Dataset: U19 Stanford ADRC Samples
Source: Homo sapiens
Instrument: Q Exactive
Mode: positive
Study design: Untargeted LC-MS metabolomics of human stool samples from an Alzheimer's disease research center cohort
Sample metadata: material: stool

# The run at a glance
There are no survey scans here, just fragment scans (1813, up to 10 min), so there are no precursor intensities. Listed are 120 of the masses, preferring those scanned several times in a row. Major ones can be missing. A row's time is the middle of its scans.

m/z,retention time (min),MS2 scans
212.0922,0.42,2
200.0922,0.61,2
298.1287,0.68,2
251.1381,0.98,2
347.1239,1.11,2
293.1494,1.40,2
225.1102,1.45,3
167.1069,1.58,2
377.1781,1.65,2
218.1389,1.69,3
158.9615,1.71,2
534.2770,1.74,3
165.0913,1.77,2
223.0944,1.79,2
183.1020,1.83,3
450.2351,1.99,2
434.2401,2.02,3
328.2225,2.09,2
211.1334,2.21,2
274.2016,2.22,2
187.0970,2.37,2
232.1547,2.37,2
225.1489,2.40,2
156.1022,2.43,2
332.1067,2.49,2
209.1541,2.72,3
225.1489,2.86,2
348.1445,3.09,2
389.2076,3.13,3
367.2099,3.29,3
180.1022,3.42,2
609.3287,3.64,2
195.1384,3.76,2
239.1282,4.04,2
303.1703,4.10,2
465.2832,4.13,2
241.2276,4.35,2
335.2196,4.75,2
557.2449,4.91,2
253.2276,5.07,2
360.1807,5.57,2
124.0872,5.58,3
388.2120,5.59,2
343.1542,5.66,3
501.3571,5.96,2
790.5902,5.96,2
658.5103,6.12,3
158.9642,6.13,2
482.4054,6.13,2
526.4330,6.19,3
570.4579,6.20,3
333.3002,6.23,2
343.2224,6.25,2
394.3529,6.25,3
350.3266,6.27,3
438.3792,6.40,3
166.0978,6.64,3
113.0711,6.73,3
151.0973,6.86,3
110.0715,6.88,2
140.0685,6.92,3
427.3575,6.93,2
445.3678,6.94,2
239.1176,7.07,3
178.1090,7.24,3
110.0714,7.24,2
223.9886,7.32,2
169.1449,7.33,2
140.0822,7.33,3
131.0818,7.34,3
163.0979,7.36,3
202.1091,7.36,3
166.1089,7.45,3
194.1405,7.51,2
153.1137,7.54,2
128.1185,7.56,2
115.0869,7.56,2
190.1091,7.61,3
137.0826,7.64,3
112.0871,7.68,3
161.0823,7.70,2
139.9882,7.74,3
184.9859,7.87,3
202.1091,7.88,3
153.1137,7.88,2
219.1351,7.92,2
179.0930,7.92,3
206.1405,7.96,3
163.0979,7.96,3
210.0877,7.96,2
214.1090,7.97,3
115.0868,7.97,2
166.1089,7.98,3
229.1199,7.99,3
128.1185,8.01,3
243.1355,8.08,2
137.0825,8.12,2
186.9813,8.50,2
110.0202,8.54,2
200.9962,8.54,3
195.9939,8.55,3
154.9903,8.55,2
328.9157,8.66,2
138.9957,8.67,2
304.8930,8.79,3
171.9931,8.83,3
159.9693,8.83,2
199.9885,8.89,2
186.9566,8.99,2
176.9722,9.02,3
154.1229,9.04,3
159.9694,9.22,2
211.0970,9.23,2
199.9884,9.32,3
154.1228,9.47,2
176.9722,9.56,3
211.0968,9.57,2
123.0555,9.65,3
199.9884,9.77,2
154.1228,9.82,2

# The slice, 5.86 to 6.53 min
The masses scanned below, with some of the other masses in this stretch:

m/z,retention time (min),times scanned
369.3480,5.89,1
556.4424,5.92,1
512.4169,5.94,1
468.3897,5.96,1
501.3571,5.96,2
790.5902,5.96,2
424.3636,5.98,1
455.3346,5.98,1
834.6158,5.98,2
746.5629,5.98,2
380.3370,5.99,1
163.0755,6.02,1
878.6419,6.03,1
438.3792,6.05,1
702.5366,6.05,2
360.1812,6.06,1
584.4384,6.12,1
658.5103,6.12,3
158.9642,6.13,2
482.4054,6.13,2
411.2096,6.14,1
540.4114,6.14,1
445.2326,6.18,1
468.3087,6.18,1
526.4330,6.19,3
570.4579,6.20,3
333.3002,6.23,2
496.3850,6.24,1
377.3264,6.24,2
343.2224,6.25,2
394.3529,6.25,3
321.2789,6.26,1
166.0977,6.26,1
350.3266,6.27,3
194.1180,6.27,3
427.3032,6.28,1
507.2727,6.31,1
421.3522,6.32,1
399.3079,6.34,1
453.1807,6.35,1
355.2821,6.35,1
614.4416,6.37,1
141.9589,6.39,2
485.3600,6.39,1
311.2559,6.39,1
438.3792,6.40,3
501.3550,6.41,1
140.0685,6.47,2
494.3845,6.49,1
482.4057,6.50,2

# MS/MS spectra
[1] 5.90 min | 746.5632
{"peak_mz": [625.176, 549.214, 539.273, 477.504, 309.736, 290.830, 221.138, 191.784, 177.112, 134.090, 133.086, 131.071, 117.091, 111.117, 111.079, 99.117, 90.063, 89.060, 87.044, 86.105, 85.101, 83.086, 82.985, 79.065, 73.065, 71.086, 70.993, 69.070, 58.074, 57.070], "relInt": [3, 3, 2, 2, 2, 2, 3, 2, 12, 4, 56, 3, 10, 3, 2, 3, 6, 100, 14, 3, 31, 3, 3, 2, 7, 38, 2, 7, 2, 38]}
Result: Ion C37H80NO13+, likely [M+NH4]+ of C37H76O13; structure open. Estimated probability 0.98.
Annotated peaks: 177.112 C8H17O4+ | 133.086 C6H13O3+ | 117.091 C6H13O2+ | 89.060 C4H9O2+ | 87.044 C4H7O2+ | 85.101 C6H13+ | 73.065 C4H9O+ | 71.086 C5H11+ | 69.070 C5H9+ | 57.070 C4H9+

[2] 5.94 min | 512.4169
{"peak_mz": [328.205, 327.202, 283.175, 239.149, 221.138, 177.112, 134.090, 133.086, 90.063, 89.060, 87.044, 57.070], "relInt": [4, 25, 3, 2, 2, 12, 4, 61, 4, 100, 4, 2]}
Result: Ion C26H58NO8+, likely [M+NH4]+ of C26H54O8; structure open. Estimated probability 0.96. Likely class: Organooxygen compounds.
Annotated peaks: 327.202 C14H31O8+ | 177.112 C8H17O4+ | 133.086 C6H13O3+ | 89.060 C4H9O2+

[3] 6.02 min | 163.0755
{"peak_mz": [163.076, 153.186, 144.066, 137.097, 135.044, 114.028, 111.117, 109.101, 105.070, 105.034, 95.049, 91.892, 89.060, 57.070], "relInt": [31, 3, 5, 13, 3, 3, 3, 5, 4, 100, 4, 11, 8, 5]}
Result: Ion C10H11O2+, likely [M+H]+ of C10H10O2; structure open. Estimated probability 0.93.
Possible structures for C10H10O2 [M+H]+ (probability): Allyl benzoate, C=CCOC(=O)c1ccccc1: 0.32 | Benzoylacetone, CC(=O)CC(=O)c1ccccc1: 0.17 | 1-(7-methoxycyclohepta-1,3,4,6-tetraen-1-yl)ethanone, COC1=CC=C=CC=C1C(C)=O: 0.16 | not listed: 0.35
Annotated peaks: 163.076 C10H11O2+ (precursor) | 105.034 C7H5O+

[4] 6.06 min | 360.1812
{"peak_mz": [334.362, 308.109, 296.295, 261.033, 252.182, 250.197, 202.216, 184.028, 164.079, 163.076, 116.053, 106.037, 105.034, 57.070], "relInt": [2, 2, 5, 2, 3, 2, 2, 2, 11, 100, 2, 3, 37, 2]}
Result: Ion formula probably C20H26NO5+. This ion alone may not settle the call. Estimated probability 0.86.
Annotated peaks: 163.076 C10H11O2+ | 105.034 C7H5O+

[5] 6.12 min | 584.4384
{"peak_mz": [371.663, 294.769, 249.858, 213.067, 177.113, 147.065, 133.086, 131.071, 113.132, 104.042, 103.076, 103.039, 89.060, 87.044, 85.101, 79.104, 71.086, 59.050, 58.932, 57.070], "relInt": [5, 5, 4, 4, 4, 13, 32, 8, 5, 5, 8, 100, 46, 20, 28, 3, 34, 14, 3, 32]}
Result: Ion C29H62NO10+, likely [M+NH4]+ of C29H58O10; structure open. Estimated probability 0.97.
Possible structures for C29H58O10 [M+NH4]+ (probability): CCCCCCCCCCCCCOCCOCCOCCOCCOCCOCCOCCOCC(=O)O: 0.50 | not listed: 0.50
Annotated peaks: 177.113 C8H17O4+ | 147.065 C6H11O4+ | 133.086 C6H13O3+ | 131.071 C6H11O3+ | 113.132 C8H17+ | 103.076 C5H11O2+ | 103.039 C4H7O3+ | 89.060 C4H9O2+ | 87.044 C4H7O2+ | 85.101 C6H13+ | 71.086 C5H11+ | 59.050 C3H7O+ | 57.070 C4H9+

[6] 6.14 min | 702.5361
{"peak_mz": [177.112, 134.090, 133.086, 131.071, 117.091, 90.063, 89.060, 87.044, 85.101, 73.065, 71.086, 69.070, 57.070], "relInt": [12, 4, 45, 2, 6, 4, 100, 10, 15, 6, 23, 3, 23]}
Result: Ion C35H76NO12+, likely [M+NH4]+ of C35H72O12; structure open. Estimated probability 0.96.
Annotated peaks: 177.112 C8H17O4+ | 133.086 C6H13O3+ | 117.091 C6H13O2+ | 89.060 C4H9O2+ | 87.044 C4H7O2+ | 85.101 C6H13+ | 73.065 C4H9O+ | 71.086 C5H11+ | 57.070 C4H9+

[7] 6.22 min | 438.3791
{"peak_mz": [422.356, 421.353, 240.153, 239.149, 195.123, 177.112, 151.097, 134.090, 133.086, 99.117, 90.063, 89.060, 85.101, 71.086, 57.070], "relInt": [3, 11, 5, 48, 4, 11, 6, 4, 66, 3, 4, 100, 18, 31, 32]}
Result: Ion C23H52NO6+, likely [M+NH4]+ of C23H48O6; structure open. Estimated probability 0.99.
Annotated peaks: 421.353 C23H49O6+ | 239.149 C10H23O6+ | 151.097 C6H15O4+ | 85.101 C6H13+ | 71.086 C5H11+ | 57.070 C4H9+

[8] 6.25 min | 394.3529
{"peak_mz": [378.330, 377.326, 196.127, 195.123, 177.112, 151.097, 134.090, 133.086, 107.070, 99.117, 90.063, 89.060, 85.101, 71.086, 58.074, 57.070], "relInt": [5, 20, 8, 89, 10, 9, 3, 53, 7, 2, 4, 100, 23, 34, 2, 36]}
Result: Ion C21H48NO5+, likely [M+NH4]+ of C21H44O5; structure open. Estimated probability 0.99.
Annotated peaks: 377.326 C21H45O5+ | 195.123 C8H19O5+ | 151.097 C6H15O4+ | 107.070 C4H11O3+ | 85.101 C6H13+ | 71.086 C5H11+ | 57.070 C4H9+

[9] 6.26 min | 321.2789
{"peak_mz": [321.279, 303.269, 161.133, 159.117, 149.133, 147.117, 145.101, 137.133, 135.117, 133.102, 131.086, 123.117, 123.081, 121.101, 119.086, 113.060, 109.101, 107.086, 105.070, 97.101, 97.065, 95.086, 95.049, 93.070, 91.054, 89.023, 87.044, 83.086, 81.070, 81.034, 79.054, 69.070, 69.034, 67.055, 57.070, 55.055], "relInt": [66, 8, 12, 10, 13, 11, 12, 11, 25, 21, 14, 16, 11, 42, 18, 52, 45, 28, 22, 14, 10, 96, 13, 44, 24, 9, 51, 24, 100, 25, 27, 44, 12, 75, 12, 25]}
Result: Composition C21H37O2+; not identified further. Estimated probability 1.00.
Annotated peaks: 321.279 C21H37O2+ (precursor) | 303.269 C21H35O+ | 161.133 C12H17+ | 159.117 C12H15+ | 149.133 C11H17+ | 147.117 C11H15+ | 145.101 C11H13+ | 137.133 C10H17+ | 135.117 C10H15+ | 133.102 C10H13+ | 131.086 C10H11+ | 123.117 C9H15+ | 123.081 C8H11O+ | 121.101 C9H13+ | 119.086 C9H11+ | 113.060 C6H9O2+ | 109.101 C8H13+ | 107.086 C8H11+ | 105.070 C8H9+ | 97.101 C7H13+ | 97.065 C6H9O+ | 95.086 C7H11+ | 95.049 C6H7O+ | 93.070 C7H9+ | 91.054 C7H7+ | 87.044 C4H7O2+ | 83.086 C6H11+ | 81.070 C6H9+ | 81.034 C5H5O+ | 79.054 C6H7+ | 69.070 C5H9+ | 69.034 C4H5O+ | 67.055 C5H7+ | 57.070 C4H9+ | 55.055 C4H7+

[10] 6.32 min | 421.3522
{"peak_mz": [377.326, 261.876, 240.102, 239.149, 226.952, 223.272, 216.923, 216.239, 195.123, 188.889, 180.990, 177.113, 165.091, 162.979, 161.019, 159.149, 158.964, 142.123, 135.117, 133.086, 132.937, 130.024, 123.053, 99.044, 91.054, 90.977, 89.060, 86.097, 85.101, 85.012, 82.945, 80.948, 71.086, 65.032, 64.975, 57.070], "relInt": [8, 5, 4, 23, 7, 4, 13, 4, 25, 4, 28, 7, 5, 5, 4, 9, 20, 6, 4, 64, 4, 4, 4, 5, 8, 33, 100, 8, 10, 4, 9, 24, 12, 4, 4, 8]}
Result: Comes out with scan 7, and the two masses fit one molecule, C23H48O6, as [M+NH4]+ there and [M+H]+ here. That would make the ion C23H49O6+.
Possible structures for C23H48O6 [M+H]+ (probability): 2-[2-[2-[2-(2-tridecoxyethoxy)ethoxy]ethoxy]ethoxy]ethanol, CCCCCCCCCCCCCOCCOCCOCCOCCOCCO: 0.48 | not listed: 0.52
Annotated peaks: 377.326 C21H45O5+ | 239.149 C10H23O6+ | 195.123 C8H19O5+ | 165.091 C10H13O2+ | 135.117 C10H15+ | 99.044 C5H7O2+ | 91.054 C7H7+ | 85.101 C6H13+ | 71.086 C5H11+ | 57.070 C4H9+

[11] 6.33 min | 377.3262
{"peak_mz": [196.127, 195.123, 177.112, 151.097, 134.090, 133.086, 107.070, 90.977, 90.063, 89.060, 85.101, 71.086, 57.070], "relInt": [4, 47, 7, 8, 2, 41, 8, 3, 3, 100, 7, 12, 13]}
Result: Elutes with scan 8, and the two masses fit one molecule, C21H44O5, as [M+NH4]+ there and [M+H]+ here. [M+H]+ of C21H44O5; a weak lead is 2-[2-[2-(2-tridecoxyethoxy)ethoxy]ethoxy]ethanol, CCCCCCCCCCCCCOCCOCCOCCOCCO or something close to it. Estimated probability 0.58. Likely class: Organooxygen compounds.
Annotated peaks: 195.123 C8H19O5+ | 151.097 C6H15O4+ | 107.070 C4H11O3+ | 85.101 C6H13+ | 71.086 C5H11+ | 57.070 C4H9+

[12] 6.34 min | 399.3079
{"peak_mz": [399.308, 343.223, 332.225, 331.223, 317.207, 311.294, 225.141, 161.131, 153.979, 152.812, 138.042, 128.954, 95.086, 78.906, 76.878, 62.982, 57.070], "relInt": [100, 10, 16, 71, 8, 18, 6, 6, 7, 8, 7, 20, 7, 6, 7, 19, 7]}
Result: Composition C21H44NaO5+; not identified further. This ion alone may not settle the call. Much of the strong signal is not assigned to this ion.

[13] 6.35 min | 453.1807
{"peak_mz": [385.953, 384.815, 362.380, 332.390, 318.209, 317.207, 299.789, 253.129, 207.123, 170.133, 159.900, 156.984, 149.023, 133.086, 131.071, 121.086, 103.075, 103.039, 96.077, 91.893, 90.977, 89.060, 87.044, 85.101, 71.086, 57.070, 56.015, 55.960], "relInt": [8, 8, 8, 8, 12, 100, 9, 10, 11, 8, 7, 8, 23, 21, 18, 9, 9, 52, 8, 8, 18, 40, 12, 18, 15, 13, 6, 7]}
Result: Fragments with one fitting formula: 133.086 C6H13O3+, 131.071 C6H11O3+, 121.086 C5H13O3+, 103.075 C5H11O2+, 103.039 C4H7O3+, 89.060 C4H9O2+, 87.044 C4H7O2+, 85.101 C6H13+, 71.086 C5H11+, 57.070 C4H9+. Often a marker: 133.086 (polyethylene glycol unit), 89.060 (polyethylene glycol unit); isomers are possible.

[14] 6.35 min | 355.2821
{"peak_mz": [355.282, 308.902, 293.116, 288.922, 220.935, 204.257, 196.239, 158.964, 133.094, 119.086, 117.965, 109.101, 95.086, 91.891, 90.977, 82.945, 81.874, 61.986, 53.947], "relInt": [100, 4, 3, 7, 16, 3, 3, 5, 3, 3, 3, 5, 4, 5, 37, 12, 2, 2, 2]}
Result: Composition C19H40NaO4+; not identified further. This ion alone may not settle the call.

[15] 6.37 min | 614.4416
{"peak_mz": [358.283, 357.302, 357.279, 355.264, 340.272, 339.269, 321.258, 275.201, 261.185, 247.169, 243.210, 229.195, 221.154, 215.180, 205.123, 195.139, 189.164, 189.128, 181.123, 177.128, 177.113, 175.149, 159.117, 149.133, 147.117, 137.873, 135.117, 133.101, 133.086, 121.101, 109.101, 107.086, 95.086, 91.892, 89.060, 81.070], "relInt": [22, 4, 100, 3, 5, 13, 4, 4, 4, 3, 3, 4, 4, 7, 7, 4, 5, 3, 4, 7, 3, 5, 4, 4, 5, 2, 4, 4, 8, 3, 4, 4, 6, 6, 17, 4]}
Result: Fragments with one fitting formula: 147.117 C11H15+, 133.086 C6H13O3+, 95.086 C7H11+, 89.060 C4H9O2+. Often a marker: 89.060 (polyethylene glycol unit); isomers are possible.

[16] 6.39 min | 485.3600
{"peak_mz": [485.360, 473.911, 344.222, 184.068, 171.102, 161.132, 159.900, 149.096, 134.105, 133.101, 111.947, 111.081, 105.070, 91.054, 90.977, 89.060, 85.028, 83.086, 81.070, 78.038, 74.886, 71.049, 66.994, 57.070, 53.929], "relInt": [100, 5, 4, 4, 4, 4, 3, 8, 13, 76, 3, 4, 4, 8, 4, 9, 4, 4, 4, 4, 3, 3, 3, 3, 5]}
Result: Ion C29H50NaO4+, likely [M+Na]+ of C29H50O4; structure open. This ion alone may not settle the call. Estimated probability 0.76.
Annotated peaks: 485.360 C29H50NaO4+ (precursor) | 171.102 C9H15O3+ | 161.132 C12H17+ | 149.096 C10H13O+ | 133.101 C10H13+ | 111.081 C7H11O+ | 105.070 C8H9+ | 91.054 C7H7+ | 85.028 C4H5O2+ | 83.086 C6H11+ | 81.070 C6H9+ | 57.070 C4H9+

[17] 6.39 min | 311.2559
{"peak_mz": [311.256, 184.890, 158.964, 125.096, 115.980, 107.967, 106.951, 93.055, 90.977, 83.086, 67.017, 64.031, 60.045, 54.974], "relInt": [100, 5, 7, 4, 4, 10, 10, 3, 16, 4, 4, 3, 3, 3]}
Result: Composition C17H36NaO3+; not identified further. This ion alone may not settle the call.

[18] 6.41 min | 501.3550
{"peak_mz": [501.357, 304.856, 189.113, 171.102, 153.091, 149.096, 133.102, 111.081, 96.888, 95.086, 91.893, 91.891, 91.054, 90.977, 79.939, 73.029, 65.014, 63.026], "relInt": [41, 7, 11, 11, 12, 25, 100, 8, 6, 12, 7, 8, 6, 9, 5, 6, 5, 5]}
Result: Fragments with one fitting formula: 171.102 C9H15O3+, 149.096 C10H13O+, 133.102 C10H13+, 111.081 C7H11O+, 95.086 C7H11+, 91.054 C7H7+, 73.029 C3H5O2+. Tentative formulas, best first: C26H49N2O7+, score 0.21.

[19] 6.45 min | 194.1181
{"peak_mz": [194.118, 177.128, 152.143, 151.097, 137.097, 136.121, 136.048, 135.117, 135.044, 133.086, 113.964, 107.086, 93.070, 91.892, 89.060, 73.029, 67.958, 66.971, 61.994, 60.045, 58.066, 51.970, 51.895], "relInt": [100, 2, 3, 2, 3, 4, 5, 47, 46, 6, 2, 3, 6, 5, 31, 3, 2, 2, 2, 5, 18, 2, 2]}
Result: Ion formula probably C11H16NO2+. Estimated probability 0.80.
Annotated peaks: 194.118 C11H16NO2+ (precursor) | 137.097 C9H13O+ | 135.117 C10H15+ | 135.044 C8H7O2+ | 107.086 C8H11+ | 93.070 C7H9+ | 73.029 C3H5O2+ | 60.045 C2H6NO+ | 58.066 C3H8N+

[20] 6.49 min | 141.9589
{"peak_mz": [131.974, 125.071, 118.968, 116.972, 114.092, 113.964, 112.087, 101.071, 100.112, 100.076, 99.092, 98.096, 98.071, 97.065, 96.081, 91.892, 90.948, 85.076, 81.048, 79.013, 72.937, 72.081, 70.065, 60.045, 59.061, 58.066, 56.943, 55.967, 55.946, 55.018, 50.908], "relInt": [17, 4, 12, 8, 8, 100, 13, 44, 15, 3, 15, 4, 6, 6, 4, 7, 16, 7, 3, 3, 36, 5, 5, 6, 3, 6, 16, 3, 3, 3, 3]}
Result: Probably not a sample metabolite as such: iron adduct ion, FeC3H4NO2+. A better scan would help confirm this. Estimated probability 0.95.

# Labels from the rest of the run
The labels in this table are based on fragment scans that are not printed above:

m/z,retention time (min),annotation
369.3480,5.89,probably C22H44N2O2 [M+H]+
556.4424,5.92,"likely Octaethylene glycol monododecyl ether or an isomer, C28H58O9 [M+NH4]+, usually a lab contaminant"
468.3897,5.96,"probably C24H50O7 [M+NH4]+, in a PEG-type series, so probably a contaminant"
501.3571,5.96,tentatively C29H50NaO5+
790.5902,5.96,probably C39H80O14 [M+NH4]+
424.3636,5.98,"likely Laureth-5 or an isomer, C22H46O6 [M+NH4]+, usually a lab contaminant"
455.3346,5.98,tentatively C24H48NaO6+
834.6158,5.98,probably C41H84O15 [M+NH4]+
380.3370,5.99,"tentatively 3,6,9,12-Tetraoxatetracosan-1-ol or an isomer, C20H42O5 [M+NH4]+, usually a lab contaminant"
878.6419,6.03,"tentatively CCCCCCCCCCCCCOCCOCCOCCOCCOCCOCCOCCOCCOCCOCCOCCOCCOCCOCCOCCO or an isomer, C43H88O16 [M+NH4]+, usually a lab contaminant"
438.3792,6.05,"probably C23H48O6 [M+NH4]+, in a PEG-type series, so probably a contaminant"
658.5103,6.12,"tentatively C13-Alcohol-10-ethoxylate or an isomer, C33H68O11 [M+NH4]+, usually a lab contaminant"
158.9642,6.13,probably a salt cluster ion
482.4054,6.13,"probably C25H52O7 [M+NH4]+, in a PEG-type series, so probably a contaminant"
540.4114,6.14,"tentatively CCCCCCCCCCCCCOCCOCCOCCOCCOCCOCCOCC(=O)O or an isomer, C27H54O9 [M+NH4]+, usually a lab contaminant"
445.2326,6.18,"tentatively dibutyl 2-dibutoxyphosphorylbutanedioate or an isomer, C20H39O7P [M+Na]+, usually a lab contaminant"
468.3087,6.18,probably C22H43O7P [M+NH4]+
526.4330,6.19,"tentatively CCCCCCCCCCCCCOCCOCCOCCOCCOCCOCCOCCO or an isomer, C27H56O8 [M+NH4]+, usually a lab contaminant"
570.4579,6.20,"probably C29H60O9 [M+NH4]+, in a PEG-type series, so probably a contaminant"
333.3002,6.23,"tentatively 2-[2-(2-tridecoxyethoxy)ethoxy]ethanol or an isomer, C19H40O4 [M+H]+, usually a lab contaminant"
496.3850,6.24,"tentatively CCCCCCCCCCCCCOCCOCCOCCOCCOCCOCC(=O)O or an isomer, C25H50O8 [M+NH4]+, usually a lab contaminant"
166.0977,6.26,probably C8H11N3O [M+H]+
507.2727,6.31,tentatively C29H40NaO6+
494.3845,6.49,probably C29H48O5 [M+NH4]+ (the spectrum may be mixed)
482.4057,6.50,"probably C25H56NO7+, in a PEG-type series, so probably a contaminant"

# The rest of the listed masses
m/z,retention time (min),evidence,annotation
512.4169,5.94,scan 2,"probably C26H54O8 [M+NH4]+, in a PEG-type series, so probably a contaminant"
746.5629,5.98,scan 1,probably C37H76O13 [M+NH4]+
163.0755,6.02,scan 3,probably C10H10O2 [M+H]+
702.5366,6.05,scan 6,probably C35H72O12 [M+NH4]+
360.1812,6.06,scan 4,tentatively C20H26NO5+
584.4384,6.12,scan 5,"probably C29H58O10 [M+NH4]+, in a PEG-type series, so probably a contaminant"
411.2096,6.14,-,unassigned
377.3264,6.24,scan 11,"tentatively 2-[2-[2-(2-tridecoxyethoxy)ethoxy]ethoxy]ethanol or an isomer, C21H44O5 [M+H]+, usually a lab contaminant"
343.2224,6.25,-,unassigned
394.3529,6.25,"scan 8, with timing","probably [M+NH4]+ of the molecule that gives 377.3264 (C21H44O5), usually a lab contaminant"
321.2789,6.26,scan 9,C21H37O2+
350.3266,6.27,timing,"probably [M+NH4]+ of the molecule that gives 333.3002 (tentatively 2-[2-(2-tridecoxyethoxy)ethoxy]ethanol or an isomer), usually a lab contaminant"
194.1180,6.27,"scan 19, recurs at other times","tentatively C11H16NO2+ (perhaps background, or a peak's tail)"
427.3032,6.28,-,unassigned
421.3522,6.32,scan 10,probably C23H48O6 [M+H]+
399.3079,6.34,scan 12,probably C21H44NaO5+ (the spectrum may be mixed)
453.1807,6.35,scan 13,unassigned
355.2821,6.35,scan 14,probably C19H40NaO4+
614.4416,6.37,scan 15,unassigned
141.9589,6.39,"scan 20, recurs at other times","probably an iron adduct ion (perhaps background, or a peak's tail)"
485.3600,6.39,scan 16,probably C29H50O4 [M+Na]+
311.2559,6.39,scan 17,probably C17H36NaO3+
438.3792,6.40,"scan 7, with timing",probably [M+NH4]+ of the molecule that gives 421.3522 (C23H48O6)
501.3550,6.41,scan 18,unassigned
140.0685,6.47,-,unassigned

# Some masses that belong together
- At 6.23 min, 2 masses probably come from one molecule, tentatively 2-[2-(2-tridecoxyethoxy)ethoxy]ethanol or an isomer (C19H40O4), usually a lab contaminant: 333.3002 [M+H]+ and 350.3266 [M+NH4]+.
- At 6.24 min, 2 masses probably come from one molecule, tentatively 2-[2-[2-(2-tridecoxyethoxy)ethoxy]ethoxy]ethanol or an isomer (C21H44O5), usually a lab contaminant: 377.3264 [M+H]+ and 394.3529 [M+NH4]+.
- At 6.32 min, 2 masses probably come from one molecule, C23H48O6: 421.3522 [M+H]+ and 438.3792 [M+NH4]+.